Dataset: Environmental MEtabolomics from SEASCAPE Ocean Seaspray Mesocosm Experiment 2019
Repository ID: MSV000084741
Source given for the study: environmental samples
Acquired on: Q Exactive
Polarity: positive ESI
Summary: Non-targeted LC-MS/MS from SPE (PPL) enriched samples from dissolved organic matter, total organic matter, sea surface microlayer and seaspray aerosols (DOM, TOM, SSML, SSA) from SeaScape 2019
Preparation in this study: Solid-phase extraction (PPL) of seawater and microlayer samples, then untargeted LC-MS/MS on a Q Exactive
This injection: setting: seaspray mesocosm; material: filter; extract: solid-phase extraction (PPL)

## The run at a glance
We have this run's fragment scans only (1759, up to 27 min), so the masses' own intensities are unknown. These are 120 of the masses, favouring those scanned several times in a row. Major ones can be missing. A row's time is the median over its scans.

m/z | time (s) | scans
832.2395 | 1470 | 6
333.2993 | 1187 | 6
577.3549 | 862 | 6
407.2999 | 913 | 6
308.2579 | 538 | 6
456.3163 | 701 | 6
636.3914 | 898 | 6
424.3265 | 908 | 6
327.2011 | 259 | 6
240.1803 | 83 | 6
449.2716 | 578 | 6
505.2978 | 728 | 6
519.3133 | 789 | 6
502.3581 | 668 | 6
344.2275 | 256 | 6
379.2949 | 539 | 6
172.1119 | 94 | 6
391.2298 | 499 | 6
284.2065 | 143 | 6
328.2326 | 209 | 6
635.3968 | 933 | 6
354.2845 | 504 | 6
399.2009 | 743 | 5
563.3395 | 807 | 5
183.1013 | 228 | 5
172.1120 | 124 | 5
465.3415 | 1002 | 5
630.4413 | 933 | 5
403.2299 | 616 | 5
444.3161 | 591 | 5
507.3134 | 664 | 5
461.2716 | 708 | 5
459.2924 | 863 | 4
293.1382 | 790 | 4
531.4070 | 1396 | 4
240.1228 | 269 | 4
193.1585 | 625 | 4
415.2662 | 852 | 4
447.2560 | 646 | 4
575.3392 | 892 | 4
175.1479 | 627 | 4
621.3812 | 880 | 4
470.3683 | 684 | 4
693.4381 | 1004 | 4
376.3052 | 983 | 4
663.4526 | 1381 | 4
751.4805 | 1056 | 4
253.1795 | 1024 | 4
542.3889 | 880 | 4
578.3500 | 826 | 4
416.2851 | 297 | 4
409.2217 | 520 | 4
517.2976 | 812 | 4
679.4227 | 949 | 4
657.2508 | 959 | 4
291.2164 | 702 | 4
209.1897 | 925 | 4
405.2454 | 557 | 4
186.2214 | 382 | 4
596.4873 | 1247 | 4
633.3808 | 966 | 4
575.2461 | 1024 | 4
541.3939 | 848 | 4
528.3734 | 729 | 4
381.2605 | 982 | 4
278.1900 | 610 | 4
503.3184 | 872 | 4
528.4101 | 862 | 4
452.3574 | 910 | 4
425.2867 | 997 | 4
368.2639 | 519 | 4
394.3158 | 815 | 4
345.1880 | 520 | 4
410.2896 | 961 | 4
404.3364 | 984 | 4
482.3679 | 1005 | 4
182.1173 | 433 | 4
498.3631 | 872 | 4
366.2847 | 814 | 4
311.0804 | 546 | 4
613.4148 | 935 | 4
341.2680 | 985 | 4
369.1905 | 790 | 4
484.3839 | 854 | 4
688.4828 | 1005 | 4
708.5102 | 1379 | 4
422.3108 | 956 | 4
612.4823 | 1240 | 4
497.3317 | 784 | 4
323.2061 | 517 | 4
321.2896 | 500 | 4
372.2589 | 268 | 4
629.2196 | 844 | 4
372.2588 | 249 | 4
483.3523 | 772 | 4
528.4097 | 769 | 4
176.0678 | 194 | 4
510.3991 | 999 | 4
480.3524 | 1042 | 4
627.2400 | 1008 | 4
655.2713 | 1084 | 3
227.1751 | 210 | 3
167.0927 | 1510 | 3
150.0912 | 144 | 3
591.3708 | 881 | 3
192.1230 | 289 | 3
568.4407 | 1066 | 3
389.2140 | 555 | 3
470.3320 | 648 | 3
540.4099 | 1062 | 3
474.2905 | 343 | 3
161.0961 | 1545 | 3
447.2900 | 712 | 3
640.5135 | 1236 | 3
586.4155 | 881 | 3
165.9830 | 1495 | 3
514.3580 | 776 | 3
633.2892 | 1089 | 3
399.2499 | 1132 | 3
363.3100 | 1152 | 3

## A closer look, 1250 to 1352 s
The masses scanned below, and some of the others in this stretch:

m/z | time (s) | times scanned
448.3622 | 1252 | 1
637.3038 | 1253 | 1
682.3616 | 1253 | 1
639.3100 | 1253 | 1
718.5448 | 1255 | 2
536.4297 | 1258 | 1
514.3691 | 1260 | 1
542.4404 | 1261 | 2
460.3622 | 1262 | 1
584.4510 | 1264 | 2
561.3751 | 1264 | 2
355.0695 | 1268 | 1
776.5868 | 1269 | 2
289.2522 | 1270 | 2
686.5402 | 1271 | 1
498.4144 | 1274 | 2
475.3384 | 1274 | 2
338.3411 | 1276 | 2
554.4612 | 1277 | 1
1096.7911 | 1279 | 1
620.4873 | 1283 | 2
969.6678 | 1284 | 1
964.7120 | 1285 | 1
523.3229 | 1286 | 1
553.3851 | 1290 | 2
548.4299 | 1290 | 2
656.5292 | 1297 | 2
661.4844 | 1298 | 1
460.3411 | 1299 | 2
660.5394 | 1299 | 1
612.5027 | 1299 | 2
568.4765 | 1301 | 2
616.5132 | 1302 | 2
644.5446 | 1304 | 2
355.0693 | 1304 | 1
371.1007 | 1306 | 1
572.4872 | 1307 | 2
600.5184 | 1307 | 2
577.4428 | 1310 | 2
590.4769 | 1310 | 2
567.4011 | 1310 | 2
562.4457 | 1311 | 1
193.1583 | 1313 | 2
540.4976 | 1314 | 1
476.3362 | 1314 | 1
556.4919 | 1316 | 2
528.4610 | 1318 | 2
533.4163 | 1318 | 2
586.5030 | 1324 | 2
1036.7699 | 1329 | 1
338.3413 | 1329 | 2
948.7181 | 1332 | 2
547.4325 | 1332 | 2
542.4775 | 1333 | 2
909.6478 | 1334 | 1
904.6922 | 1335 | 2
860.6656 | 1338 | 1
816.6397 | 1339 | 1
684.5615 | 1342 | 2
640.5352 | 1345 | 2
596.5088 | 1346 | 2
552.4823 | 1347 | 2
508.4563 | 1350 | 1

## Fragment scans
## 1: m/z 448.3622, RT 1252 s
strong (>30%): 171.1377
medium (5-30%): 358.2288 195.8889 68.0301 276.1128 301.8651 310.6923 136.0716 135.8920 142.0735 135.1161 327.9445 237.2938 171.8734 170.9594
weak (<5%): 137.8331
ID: Ion formula probably C24H50NO6+.
Peak formulas, by exact mass: 135.1161: C10H15+; 171.1377: C10H19O2+

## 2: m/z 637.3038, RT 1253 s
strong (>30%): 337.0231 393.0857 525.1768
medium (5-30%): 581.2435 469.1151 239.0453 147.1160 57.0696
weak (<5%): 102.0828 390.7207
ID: [M+H]+ of C33H50O8P2; best candidate, uncertain: CC(C)(C)c1ccc(OP2(=O)OCC3(CO2)COP(=O)(Oc2ccc(C(C)(C)C)cc2C(C)(C)C)OC3)c(C(C)(C)C)c1.
Chance of each structure for C33H50O8P2 [M+H]+: CC(C)(C)c1ccc(OP2(=O)OCC3(CO2)COP(=O)(Oc2ccc(C(C)(C)C)cc2C(C)(C)C)OC3)c(C(C)(C)C)c1 63%; other 37%
Peak formulas, by exact mass: 57.0696: C4H9+; 147.1160: C11H15+; 337.0231: C11H15O8P2+; 393.0857: C15H23O8P2+; 581.2435: C29H43O8P2+

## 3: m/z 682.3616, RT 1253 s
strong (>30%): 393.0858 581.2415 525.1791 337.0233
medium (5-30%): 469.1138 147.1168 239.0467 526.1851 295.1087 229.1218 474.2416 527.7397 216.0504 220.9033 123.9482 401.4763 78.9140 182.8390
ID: Fragments with one fitting formula: 147.1168 C11H15+. Ranked ion formulas (unconfirmed): C29H57NNaO15+, score 0.10.

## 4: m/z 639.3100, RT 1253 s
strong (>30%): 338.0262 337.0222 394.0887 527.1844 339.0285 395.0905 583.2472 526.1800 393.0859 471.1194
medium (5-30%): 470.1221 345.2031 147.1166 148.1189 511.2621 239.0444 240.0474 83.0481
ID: Precursor loses C4H8 to 583.2472. Fragments with one fitting formula: 147.1166 C11H15+.

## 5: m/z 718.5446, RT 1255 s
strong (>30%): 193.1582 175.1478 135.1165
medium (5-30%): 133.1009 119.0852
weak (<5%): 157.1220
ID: Ranked ion formulas (unconfirmed): C39H76NO10+, score 0.81. If C39H76NO10+: assigned product ions: 193.1582 C13H21O+, 175.1478 C13H19+, 157.1220 C9H17O2+, 135.1165 C10H15+, 133.1009 C10H13+, 119.0852 C9H11+.

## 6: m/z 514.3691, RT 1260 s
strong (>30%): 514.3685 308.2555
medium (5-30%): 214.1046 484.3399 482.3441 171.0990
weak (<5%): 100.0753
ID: Ion formula probably C26H53NNaO7+. This scan alone may not settle the call.
Peak formulas, by exact mass: 100.0753: C5H10NO+; 171.0990: C7H16NaO3+; 214.1046: C8H17NNaO4+; 308.2555: C17H35NNaO2+; 482.3441: C25H49NNaO6+; 514.3685: C26H53NNaO7+ (precursor)

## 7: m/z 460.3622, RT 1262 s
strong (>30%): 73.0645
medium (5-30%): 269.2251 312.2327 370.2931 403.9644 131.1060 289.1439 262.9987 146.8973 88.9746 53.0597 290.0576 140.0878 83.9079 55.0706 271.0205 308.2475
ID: Ion formula probably C25H50NO6+. This scan alone may not settle the call.
Peak formulas, by exact mass: 73.0645: C4H9O+; 131.1060: C7H15O2+

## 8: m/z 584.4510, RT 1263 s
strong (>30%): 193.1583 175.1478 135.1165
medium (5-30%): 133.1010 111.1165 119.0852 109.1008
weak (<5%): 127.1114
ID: Ranked ion formulas (unconfirmed): C33H62NO7+, score 0.85. If C33H62NO7+: fragments: 193.1583 C13H21O+, 175.1478 C13H19+, 135.1165 C10H15+, 133.1010 C10H13+, 127.1114 C8H15O+, 119.0852 C9H11+, 111.1165 C8H15+, 109.1008 C8H13+.

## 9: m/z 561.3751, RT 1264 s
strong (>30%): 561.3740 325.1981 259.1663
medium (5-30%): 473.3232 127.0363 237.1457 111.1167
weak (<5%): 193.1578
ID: Fragments with one fitting formula: 111.1167 C8H15+. Ranked ion formulas (unconfirmed): C31H54NaO7+, score 0.33.

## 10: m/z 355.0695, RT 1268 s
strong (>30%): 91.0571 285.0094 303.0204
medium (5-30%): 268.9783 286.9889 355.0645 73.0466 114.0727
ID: Likely siloxane background ion.

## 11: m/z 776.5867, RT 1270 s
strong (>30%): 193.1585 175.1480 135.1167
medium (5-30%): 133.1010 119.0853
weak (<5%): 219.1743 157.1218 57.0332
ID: Fragments with one fitting formula: 135.1167 C10H15+, 133.1010 C10H13+, 119.0853 C9H11+.

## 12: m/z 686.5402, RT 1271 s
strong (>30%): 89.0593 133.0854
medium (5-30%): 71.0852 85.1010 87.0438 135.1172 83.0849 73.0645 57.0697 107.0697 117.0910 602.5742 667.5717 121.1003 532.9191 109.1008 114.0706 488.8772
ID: [M+NH4]+ of C35H72O11; a weak lead is CCCCCCCCCCCCCCCOCCOCCOCCOCCOCCOCCOCCOCCOCCOCCO or something close to it. Likely class: Organooxygen compounds.
Chance of each structure for C35H72O11 [M+NH4]+: CCCCCCCCCCCCCCCOCCOCCOCCOCCOCCOCCOCCOCCOCCOCCO 40%; other 60%
Peak formulas, by exact mass: 57.0697: C4H9+; 71.0852: C5H11+; 73.0645: C4H9O+; 83.0849: C6H11+; 85.1010: C6H13+; 87.0438: C4H7O2+; 89.0593: C4H9O2+; 107.0697: C4H11O3+; 109.1008: C8H13+; 117.0910: C6H13O2+; 121.1003: C9H13+; 133.0854: C6H13O3+; 135.1172: C10H15+

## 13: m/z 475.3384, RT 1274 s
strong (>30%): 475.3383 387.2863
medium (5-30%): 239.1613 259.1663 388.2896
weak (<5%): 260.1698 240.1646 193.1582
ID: Likely formula C27H48O5 ([M+Na]+, ion C27H48NaO5+).
Peak formulas, by exact mass: 193.1582: C13H21O+; 239.1613: C12H24NaO3+; 259.1663: C15H24NaO2+; 387.2863: C23H40NaO3+; 475.3383: C27H48NaO5+ (precursor)

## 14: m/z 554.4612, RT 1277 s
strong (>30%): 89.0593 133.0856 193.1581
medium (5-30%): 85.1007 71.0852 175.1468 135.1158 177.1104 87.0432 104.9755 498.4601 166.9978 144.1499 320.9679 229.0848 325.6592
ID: [M+NH4]+ of C29H60O8; a weak lead is CCCCCCCCCCCCCCCOCCOCCOCCOCCOCCOCCOCCO or something close to it.
Chance of each structure for C29H60O8 [M+NH4]+: CCCCCCCCCCCCCCCOCCOCCOCCOCCOCCOCCOCCO 32%; CC(C)CCCC(C)CCCC(C)CCOCCOCCOCCOCCOCCOCCOCCO 4%; other 64%
Peak formulas, by exact mass: 71.0852: C5H11+; 85.1007: C6H13+; 87.0432: C4H7O2+; 135.1158: C10H15+; 193.1581: C13H21O+

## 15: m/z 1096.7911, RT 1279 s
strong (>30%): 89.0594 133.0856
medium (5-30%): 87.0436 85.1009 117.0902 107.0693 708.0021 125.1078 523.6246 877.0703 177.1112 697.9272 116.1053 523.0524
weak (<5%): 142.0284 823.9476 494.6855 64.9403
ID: [M+NH4]+ of C54H110O20; a weak lead is CCCCCCCCCCCCCCCCOCCOCCOCCOCCOCCOCCOCCOCCOCCOCCOCCOCCOCCOCCOCCOCCOCCOCCOCCO or something close to it.
Chance of each structure for C54H110O20 [M+NH4]+: CCCCCCCCCCCCCCCCOCCOCCOCCOCCOCCOCCOCCOCCOCCOCCOCCOCCOCCOCCOCCOCCOCCOCCOCCO 36%; other 64%
Peak formulas, by exact mass: 85.1009: C6H13+; 87.0436: C4H7O2+; 89.0594: C4H9O2+; 107.0693: C4H11O3+; 117.0902: C6H13O2+; 133.0856: C6H13O3+; 177.1112: C8H17O4+

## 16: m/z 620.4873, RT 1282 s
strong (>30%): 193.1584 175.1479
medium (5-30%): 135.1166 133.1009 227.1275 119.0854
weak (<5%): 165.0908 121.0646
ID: Ranked ion formulas (unconfirmed): C37H66NO6+, score 0.90. Top candidate: [M+NH4]+ of C37H62O6. If C37H66NO6+: fragment formulas: 227.1275 C12H19O4+, 193.1584 C13H21O+, 175.1479 C13H19+, 165.0908 C10H13O2+, 135.1166 C10H15+, 133.1009 C10H13+, 121.0646 C8H9O+, 119.0854 C9H11+.

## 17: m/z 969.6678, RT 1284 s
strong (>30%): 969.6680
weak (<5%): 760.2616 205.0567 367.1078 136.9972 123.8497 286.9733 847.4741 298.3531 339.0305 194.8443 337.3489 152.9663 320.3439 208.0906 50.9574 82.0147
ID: Ion formula probably C48H98NaO17+. This ion alone may not settle the call.

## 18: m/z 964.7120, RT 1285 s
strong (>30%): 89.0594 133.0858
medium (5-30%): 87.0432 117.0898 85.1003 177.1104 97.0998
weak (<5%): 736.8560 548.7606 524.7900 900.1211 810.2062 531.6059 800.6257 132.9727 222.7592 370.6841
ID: Likely formula C48H98O17 ([M+NH4]+, ion C48H102NO17+). This scan alone may not settle the call.
Peak formulas, by exact mass: 85.1003: C6H13+; 87.0432: C4H7O2+; 89.0594: C4H9O2+; 133.0858: C6H13O3+; 800.6257: C45H86NO10+

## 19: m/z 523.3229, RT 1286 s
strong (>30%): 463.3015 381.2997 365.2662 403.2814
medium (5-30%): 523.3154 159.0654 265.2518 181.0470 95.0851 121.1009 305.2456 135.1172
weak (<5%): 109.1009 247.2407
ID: Likely formula C27H48O8 ([M+Na]+, ion C27H48NaO8+).
Peak formulas, by exact mass: 95.0851: C7H11+; 109.1009: C8H13+; 121.1009: C9H13+; 135.1172: C10H15+; 159.0654: C7H11O4+; 181.0470: C7H10NaO4+; 247.2407: C18H31+; 265.2518: C18H33O+; 305.2456: C18H34NaO2+; 365.2662: C20H38NaO4+; 381.2997: C23H41O4+; 403.2814: C23H40NaO4+; 463.3015: C25H44NaO6+

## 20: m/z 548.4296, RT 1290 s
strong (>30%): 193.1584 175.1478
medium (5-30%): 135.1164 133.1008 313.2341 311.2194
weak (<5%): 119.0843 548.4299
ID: Ranked ion formulas (unconfirmed): C33H58NO5+, score 0.58. If C33H58NO5+: fragments: 193.1584 C13H21O+, 175.1478 C13H19+, 135.1164 C10H15+, 133.1008 C10H13+.

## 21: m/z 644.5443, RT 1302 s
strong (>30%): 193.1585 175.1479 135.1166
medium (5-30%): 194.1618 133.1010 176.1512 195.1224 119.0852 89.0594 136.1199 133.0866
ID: Ranked ion formulas (unconfirmed): C37H74NO7+, score 0.57. If C37H74NO7+: fragments: 195.1224 C8H19O5+, 193.1585 C13H21O+, 175.1479 C13H19+, 135.1166 C10H15+, 133.1010 C10H13+, 119.0852 C9H11+.

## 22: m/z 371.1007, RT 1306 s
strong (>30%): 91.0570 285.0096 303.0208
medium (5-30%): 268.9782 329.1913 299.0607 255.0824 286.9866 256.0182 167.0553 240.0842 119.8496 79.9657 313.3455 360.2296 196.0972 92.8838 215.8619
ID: Likely siloxane background ion.

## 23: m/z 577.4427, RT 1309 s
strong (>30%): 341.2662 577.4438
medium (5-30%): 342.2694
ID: Ion formula probably C33H62NaO6+.
Peak formulas, by exact mass: 341.2662: C18H38NaO4+; 577.4438: C33H62NaO6+ (precursor)

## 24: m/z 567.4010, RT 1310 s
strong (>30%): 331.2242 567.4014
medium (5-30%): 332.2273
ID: Ion formula probably C34H56NaO5+. This ion alone may not settle the call.
Peak formulas, by exact mass: 331.2242: C19H32NaO3+; 567.4014: C34H56NaO5+ (precursor)

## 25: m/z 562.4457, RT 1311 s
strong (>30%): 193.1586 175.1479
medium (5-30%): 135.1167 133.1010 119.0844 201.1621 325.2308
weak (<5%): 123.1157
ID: Ion formula probably C34H60NO5+.
Peak formulas, by exact mass: 119.0844: C9H11+; 123.1157: C9H15+; 133.1010: C10H13+; 135.1167: C10H15+; 175.1479: C13H19+; 193.1586: C13H21O+

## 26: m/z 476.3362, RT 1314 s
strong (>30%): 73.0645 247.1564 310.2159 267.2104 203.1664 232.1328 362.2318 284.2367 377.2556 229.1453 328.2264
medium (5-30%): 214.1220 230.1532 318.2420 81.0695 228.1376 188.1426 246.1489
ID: Ion formula probably C28H46NO5+.
Peak formulas, by exact mass: 73.0645: C4H9O+; 81.0695: C6H9+; 188.1426: C13H18N+; 203.1664: C14H21N+•; 214.1220: C14H16NO+; 228.1376: C15H18NO+; 229.1453: C15H19NO+•; 230.1532: C15H20NO+; 232.1328: C14H18NO2+; 246.1489: C15H20NO2+; 247.1564: C15H21NO2+•; 267.2104: C20H27+; 284.2367: C20H30N+; 318.2420: C20H32NO2+; 328.2264: C21H30NO2+; 362.2318: C21H32NO4+; 377.2556: C22H35NO4+•

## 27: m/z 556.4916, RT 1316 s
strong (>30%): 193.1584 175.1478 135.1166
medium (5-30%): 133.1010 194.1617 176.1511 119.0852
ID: Ranked ion formulas (unconfirmed): C33H66NO5+, score 0.51. Top candidate: [M+NH4]+ of C33H62O5. If C33H66NO5+: assigned product ions: 193.1584 C13H21O+, 175.1478 C13H19+, 135.1166 C10H15+, 133.1010 C10H13+, 119.0852 C9H11+.

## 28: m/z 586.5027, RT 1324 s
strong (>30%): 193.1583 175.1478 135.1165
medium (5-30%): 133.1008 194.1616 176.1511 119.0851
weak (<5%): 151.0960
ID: Ion formula probably C34H68NO6+.
Peak formulas, by exact mass: 119.0851: C9H11+; 133.1008: C10H13+; 135.1165: C10H15+; 151.0960: C6H15O4+; 175.1478: C13H19+; 193.1583: C13H21O+

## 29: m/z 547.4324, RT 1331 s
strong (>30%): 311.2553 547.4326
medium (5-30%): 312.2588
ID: Ion formula probably C32H60NaO5+.
Peak formulas, by exact mass: 311.2553: C17H36NaO3+; 547.4326: C32H60NaO5+ (precursor)

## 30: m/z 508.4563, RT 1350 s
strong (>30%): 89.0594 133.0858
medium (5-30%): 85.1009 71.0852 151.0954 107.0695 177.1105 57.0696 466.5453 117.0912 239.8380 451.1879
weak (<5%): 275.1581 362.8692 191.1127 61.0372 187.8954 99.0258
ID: Likely formula C28H58O6 ([M+NH4]+, ion C28H62NO6+). Likely class: Organooxygen compounds.
Chance of each structure for C28H58O6 [M+NH4]+: 2-[2-[2-[2-(2-octadecoxyethoxy)ethoxy]ethoxy]ethoxy]ethanol, CCCCCCCCCCCCCCCCCCOCCOCCOCCOCCOCCO 49%; other 51%
Peak formulas, by exact mass: 57.0696: C4H9+; 71.0852: C5H11+; 85.1009: C6H13+; 107.0695: C4H11O3+; 117.0912: C6H13O2+; 151.0954: C6H15O4+

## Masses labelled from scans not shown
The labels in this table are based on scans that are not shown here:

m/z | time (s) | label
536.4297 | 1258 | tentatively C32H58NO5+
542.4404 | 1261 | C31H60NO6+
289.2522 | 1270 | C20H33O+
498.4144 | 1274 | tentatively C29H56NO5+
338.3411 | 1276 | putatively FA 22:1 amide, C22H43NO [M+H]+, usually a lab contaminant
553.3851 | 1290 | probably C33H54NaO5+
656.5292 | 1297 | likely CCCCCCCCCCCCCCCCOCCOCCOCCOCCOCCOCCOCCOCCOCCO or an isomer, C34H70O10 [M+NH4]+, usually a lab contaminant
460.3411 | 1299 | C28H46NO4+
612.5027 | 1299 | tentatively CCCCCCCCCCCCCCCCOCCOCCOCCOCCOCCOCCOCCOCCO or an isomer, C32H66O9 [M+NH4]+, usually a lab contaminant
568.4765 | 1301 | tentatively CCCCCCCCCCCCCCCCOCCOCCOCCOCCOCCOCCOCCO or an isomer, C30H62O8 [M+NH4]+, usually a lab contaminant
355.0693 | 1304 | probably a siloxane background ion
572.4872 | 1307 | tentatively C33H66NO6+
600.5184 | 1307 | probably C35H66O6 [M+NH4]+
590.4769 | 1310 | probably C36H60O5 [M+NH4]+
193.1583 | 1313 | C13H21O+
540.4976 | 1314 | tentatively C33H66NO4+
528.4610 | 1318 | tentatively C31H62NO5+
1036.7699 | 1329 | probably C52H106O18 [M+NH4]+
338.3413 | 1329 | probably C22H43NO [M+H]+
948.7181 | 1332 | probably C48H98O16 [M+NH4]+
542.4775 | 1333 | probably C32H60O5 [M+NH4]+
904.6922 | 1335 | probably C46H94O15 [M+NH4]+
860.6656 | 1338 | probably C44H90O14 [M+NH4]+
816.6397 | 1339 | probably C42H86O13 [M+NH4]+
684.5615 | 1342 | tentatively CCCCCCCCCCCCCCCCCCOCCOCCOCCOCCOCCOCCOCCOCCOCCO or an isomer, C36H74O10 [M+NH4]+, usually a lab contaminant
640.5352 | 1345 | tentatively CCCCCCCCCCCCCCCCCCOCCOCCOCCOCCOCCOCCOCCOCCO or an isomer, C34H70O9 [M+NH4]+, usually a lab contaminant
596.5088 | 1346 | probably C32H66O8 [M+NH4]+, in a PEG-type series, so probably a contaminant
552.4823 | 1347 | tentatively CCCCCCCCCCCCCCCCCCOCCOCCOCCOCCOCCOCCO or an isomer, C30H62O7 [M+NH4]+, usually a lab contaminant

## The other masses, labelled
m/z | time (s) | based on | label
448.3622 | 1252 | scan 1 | tentatively C24H50NO6+
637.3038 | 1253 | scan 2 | tentatively CC(C)(C)c1ccc(OP2(=O)OCC3(CO2)COP(=O)(Oc2ccc(C(C)(C)C)cc2C(C)(C)C)OC3)c(C(C)(C)C)c1, C33H50O8P2 [M+H]+, usually a lab contaminant
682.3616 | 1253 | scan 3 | no label
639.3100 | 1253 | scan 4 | no label
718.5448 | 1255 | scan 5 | no label
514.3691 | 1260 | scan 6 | tentatively C26H53NNaO7+
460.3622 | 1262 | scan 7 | tentatively C25H50NO6+
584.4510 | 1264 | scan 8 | no label
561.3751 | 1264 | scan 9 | no label
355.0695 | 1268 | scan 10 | probably a siloxane background ion
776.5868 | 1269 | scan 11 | no label
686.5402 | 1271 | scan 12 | tentatively CCCCCCCCCCCCCCCOCCOCCOCCOCCOCCOCCOCCOCCOCCOCCO or an isomer, C35H72O11 [M+NH4]+, usually a lab contaminant
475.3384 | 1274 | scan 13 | probably C27H48O5 [M+Na]+
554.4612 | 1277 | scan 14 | tentatively CCCCCCCCCCCCCCCOCCOCCOCCOCCOCCOCCOCCO or an isomer, C29H60O8 [M+NH4]+, usually a lab contaminant
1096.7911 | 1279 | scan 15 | tentatively CCCCCCCCCCCCCCCCOCCOCCOCCOCCOCCOCCOCCOCCOCCOCCOCCOCCOCCOCCOCCOCCOCCOCCOCCO or an isomer, C54H110O20 [M+NH4]+, usually a lab contaminant
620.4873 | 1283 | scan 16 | no label
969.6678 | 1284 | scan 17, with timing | probably [M+Na]+ of the molecule that gives 964.7120 (C48H98O17)
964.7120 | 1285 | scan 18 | probably C48H98O17 [M+NH4]+
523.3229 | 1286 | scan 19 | probably C27H48O8 [M+Na]+
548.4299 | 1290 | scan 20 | no label
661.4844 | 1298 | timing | probably [M+Na]+ of the molecule that gives 656.5292 (likely CCCCCCCCCCCCCCCCOCCOCCOCCOCCOCCOCCOCCOCCOCCO or an isomer), usually a lab contaminant
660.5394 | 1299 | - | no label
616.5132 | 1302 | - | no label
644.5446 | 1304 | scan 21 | no label
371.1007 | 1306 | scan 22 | probably a siloxane background ion
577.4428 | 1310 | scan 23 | tentatively C33H62NaO6+
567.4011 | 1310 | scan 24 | tentatively C34H56NaO5+
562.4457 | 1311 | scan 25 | tentatively C34H60NO5+
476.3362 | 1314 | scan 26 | tentatively C28H46NO5+
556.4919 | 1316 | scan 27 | no label
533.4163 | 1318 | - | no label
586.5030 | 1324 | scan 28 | tentatively C34H68NO6+
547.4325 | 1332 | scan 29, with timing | probably [M+Na]+ of the molecule that gives 542.4775 (C32H60O5)
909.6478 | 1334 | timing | probably [M+Na]+ of the molecule that gives 904.6922 (C46H94O15)
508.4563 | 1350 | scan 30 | probably C28H58O6 [M+NH4]+, in a PEG-type series, so probably a contaminant

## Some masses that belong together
- At 1285 s, 2 masses probably come from one molecule, C48H98O17: 964.7120 [M+NH4]+ and 969.6678 [M+Na]+.
- At 1297 s, 2 masses probably come from one molecule, likely CCCCCCCCCCCCCCCCOCCOCCOCCOCCOCCOCCOCCOCCOCCO or an isomer (C34H70O10), usually a lab contaminant: 656.5292 [M+NH4]+ and 661.4844 [M+Na]+.
- At 1333 s, 2 masses probably come from one molecule, C32H60O5: 542.4775 [M+NH4]+ and 547.4325 [M+Na]+.
- At 1335 s, 2 masses probably come from one molecule, C46H94O15: 904.6922 [M+NH4]+ and 909.6478 [M+Na]+.